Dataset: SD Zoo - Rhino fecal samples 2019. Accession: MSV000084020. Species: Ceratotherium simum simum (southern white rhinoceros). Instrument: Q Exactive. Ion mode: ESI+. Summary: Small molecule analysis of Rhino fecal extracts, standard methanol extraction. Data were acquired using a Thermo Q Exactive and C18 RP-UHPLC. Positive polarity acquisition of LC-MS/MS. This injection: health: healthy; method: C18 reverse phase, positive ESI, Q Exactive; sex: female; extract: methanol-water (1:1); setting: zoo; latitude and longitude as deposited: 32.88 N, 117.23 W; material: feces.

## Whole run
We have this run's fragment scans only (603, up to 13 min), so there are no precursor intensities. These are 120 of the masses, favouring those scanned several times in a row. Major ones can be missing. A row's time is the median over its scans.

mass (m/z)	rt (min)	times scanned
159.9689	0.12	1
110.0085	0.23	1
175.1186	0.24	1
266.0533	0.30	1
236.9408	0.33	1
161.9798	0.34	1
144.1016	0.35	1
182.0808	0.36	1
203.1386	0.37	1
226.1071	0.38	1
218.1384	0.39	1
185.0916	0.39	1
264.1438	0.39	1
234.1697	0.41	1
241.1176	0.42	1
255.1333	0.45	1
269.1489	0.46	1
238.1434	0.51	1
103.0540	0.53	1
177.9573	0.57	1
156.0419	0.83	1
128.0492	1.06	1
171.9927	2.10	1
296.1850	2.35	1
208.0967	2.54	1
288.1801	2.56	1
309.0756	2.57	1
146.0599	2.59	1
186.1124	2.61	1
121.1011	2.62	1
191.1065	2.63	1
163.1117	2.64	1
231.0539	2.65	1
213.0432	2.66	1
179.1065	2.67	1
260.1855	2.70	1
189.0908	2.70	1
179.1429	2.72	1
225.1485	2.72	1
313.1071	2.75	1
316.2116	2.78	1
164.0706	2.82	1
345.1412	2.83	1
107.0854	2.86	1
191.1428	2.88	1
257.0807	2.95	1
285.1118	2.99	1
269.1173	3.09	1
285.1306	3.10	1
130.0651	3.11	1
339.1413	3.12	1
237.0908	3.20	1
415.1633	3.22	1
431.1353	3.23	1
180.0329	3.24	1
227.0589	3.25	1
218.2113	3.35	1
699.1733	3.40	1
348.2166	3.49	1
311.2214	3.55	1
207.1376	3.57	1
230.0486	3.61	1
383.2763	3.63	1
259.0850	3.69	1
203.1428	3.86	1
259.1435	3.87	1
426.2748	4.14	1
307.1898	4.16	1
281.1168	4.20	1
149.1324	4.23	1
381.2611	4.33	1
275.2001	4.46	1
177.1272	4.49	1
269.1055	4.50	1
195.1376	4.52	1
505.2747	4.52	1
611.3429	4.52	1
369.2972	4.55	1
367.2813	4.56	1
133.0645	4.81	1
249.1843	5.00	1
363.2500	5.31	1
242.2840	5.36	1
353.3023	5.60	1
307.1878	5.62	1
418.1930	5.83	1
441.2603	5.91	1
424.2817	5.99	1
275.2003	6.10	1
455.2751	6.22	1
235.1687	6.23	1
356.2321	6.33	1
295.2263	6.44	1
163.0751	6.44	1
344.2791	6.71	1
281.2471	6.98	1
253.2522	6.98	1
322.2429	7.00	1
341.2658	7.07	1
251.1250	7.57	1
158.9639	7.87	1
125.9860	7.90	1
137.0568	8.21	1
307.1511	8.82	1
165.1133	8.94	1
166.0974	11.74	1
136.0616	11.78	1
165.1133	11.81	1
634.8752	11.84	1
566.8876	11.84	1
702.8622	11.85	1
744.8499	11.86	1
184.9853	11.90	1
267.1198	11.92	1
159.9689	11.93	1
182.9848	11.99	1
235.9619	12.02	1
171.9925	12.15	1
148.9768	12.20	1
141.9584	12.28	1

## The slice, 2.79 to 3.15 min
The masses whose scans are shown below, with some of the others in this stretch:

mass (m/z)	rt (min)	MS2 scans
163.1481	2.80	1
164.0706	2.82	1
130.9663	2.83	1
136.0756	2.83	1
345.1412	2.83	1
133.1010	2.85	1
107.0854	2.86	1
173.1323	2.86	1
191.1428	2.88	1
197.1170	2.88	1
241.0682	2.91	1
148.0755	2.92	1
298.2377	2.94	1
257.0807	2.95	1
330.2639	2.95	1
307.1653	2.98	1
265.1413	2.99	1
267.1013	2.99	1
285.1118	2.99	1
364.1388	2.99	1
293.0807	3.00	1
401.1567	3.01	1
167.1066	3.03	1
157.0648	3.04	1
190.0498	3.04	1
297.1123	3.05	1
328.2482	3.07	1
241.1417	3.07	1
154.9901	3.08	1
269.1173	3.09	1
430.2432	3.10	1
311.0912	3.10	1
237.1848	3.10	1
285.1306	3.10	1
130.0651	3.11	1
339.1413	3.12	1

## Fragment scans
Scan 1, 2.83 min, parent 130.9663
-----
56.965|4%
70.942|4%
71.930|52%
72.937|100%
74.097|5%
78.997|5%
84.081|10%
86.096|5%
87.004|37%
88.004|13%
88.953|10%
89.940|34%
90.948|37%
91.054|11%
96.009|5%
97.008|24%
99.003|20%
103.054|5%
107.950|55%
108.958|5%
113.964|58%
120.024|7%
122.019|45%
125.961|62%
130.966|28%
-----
Reads as iron adduct ion (FeC2H5NO2+).

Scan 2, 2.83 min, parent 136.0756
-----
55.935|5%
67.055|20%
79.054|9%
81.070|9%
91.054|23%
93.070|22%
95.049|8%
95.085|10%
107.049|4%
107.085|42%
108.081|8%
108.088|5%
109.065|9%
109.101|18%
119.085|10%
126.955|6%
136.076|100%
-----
The ion is C8H10NO+.
Annotated peaks: 67.055 C5H7+ loss of C3H3NO; 79.054 C6H7+ loss of C2H3NO; 81.070 C6H9+ loss of C2HNO; 91.054 C7H7+ loss of CH3NO; 93.070 C7H9+ loss of HNCO; 95.049 C6H7O+ loss of C2H3N; 107.049 C7H7O+ loss of CH3N; 108.081 C7H10N+ loss of CO; 109.065 C7H9O+ loss of HCN; 136.076 C8H10NO+ precursor

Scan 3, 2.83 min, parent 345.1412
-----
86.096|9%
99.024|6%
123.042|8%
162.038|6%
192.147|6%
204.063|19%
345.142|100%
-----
The ion is C16H22N2NaO5+. A better scan would help confirm this.
Annotated peaks: 86.096 C5H12N+; 123.042 C5H8NaO2+; 162.038 C3H9NNaO5+; 204.063 C9H11NNaO3+; 345.142 C16H22N2NaO5+ precursor

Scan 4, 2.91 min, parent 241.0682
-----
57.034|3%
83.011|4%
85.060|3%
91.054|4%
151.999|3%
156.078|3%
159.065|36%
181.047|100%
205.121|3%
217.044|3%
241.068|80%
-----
[M+Na]+ of C9H14O6, probably triacetin, CC(=O)OCC(COC(C)=O)OC(C)=O. Likely class: Glycerolipids.
Annotated peaks: 91.054 C7H7+; 159.065 C7H11O4+ loss of C2H3NaO2; 181.047 C7H10NaO4+ loss of C2H4O2; 241.068 C9H14NaO6+ precursor
Candidates for C9H14O6 [M+Na]+, with the chance of each: 0.90 triacetin, CC(=O)OCC(COC(C)=O)OC(C)=O; 0.10 something else

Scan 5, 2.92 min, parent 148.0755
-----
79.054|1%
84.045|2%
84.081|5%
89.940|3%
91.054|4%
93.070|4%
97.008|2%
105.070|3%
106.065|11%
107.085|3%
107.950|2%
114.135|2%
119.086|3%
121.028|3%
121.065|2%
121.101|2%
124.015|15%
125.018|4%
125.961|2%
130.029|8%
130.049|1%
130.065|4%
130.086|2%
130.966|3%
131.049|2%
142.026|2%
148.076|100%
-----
The ion is C9H10NO+.

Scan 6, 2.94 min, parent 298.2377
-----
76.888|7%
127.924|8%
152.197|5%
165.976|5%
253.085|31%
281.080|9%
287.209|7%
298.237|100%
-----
Tentative composition C17H32NO3+. A better scan would help confirm this.

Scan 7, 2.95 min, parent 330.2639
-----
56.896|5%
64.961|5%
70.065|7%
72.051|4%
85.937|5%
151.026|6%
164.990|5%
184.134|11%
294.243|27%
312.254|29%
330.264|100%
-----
Ion C18H36NO4+, likely [M+H]+ of C18H35NO4; structure open.

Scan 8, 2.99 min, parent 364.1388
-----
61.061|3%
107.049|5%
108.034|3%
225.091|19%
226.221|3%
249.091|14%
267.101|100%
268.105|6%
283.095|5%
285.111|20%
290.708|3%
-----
The ion is C18H22NO7+. A better scan would help confirm this.
Annotated peaks: 107.049 C7H7O+; 225.091 C15H13O2+; 249.091 C17H13O2+; 267.101 C17H15O3+; 283.095 C17H15O4+; 285.111 C17H17O4+ loss of CH5NO3

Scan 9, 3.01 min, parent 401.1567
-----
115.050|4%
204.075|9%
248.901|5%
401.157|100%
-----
Tentative composition C20H26NaO7+. A better scan would help confirm this.
Annotated peaks: 204.075 C10H13NaO3+•; 401.157 C20H26NaO7+ precursor
Candidates for C20H26O7 [M+Na]+, with the chance of each: 0.08 4,7,9,9'-Tetrahydroxy-3,3'-dimethoxy-8-O-4'-neolignan, COc1cc(C(O)C(CO)Oc2ccc(CCCO)cc2OC)ccc1O; 0.05 CCc1cc(OC)c(OC(CO)C(O)c2ccc(OC)c(O)c2)c(OC)c1 (in silico); 0.03 COc1cc(CC(CO)Oc2c(OC)cc(C(C)O)cc2OC)ccc1O; 0.84 something else

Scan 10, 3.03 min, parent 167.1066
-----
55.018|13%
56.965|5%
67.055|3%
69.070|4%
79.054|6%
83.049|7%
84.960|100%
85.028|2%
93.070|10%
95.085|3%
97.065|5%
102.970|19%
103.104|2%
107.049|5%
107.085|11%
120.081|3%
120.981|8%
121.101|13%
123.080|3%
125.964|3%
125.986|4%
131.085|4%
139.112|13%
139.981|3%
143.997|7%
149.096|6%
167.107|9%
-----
The ion is C10H15O2+. Some main peaks are unassigned, so the spectrum may be mixed.

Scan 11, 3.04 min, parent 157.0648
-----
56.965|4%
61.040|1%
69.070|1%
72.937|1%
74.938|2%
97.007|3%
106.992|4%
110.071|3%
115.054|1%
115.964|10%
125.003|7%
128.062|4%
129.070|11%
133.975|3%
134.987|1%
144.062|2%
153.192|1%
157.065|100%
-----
Tentative composition C11H9O+.

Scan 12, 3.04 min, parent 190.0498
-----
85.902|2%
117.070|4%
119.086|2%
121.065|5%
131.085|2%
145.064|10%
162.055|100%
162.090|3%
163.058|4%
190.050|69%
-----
[M+H]+ of C10H7NO3; best candidate, uncertain: Kynurenic acid, O=C(O)c1cc(=O)c2ccccc2[nH]1. Likely class: Quinolines and derivatives.
Annotated peaks: 162.055 C9H8NO2+ loss of CO; 190.050 C10H8NO3+ precursor
Candidates for C10H7NO3 [M+H]+, with the chance of each: 0.53 Kynurenic acid, O=C(O)c1cc(=O)c2ccccc2[nH]1; 0.07 8-hydroxy-2-quinolinecarboxylic acid, O=C(O)c1ccc2cccc(O)c2n1; 0.40 something else

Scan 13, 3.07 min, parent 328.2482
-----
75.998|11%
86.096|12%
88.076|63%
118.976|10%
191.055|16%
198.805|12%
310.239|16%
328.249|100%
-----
The ion is C18H34NO4+. A better scan would help confirm this.
Annotated peaks: 86.096 C5H12N+; 88.076 C4H10NO+; 328.249 C18H34NO4+ precursor

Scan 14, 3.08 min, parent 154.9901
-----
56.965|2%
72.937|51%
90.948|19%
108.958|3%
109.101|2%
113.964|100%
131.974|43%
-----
Likely inorganic or metal-containing ion.

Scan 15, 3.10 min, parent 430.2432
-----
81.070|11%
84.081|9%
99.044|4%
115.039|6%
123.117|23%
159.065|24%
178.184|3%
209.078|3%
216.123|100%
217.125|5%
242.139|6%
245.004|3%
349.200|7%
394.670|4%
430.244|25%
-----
[M+H]+ of C21H35NO8, probably COC(=O)CCC(=O)OCCN1C(C)(C)CC(OC(=O)CCC(=O)OC)CC1(C)C. Likely class: Carboxylic acids and derivatives.
Annotated peaks: 81.070 C6H9+; 84.081 C5H10N+ tetrahydropyridinium (piperidine type); 115.039 C5H7O3+ (piece *C(=O)CCC(=O)OC); 123.117 C9H15+; 159.065 C7H11O4+ (piece *CCOC(=O)CCC(=O)OC); 216.123 C10H18NO4+; 242.139 C12H20NO4+; 349.200 C20H29O5+; 430.244 C21H36NO8+ precursor
Candidates for C21H35NO8 [M+H]+, with the chance of each: 0.77 COC(=O)CCC(=O)OCCN1C(C)(C)CC(OC(=O)CCC(=O)OC)CC1(C)C; 0.23 something else

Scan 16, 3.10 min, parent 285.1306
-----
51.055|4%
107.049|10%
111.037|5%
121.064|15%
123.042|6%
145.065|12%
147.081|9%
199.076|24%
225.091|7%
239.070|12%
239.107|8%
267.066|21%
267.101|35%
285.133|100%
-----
Reads as calcium adduct ion (CaC12H25N2OS+).

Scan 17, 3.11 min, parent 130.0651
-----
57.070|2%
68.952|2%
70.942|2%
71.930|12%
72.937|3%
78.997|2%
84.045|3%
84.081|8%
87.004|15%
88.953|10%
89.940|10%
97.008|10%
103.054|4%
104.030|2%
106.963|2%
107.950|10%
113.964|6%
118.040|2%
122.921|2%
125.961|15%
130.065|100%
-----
Tentative composition C9H8N+.

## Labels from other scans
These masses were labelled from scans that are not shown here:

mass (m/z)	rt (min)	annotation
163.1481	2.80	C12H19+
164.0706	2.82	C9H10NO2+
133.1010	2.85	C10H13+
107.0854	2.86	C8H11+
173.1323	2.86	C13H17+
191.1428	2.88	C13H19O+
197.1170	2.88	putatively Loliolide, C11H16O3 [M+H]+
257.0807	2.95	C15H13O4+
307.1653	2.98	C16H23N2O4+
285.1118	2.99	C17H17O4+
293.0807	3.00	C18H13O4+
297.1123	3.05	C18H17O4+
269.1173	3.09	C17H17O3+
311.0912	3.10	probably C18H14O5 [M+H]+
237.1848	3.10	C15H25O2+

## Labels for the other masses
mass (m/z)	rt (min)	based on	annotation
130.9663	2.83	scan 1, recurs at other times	probably an iron adduct ion (perhaps background, or a peak's tail)
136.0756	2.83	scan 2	C8H10NO+
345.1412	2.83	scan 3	probably C16H22N2NaO5+
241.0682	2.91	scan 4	likely triacetin, C9H14O6 [M+Na]+
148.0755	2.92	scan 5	probably C9H10NO+
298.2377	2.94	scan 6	tentatively C17H32NO3+
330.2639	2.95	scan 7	probably C18H35NO4 [M+H]+
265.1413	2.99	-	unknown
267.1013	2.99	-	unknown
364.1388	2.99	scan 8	probably C18H22NO7+
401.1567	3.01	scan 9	tentatively C20H26NaO7+
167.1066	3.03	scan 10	probably C10H15O2+ (the spectrum may be mixed)
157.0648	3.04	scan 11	tentatively C11H9O+
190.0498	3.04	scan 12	tentatively Kynurenic acid, C10H7NO3 [M+H]+
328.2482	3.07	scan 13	probably C18H34NO4+
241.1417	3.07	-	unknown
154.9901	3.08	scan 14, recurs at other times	probably an inorganic or metal-containing ion (perhaps background, or a peak's tail)
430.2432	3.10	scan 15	likely COC(=O)CCC(=O)OCCN1C(C)(C)CC(OC(=O)CCC(=O)OC)CC1(C)C, C21H35NO8 [M+H]+, usually a lab contaminant
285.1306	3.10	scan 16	probably a calcium adduct ion
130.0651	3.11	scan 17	tentatively C9H8N+
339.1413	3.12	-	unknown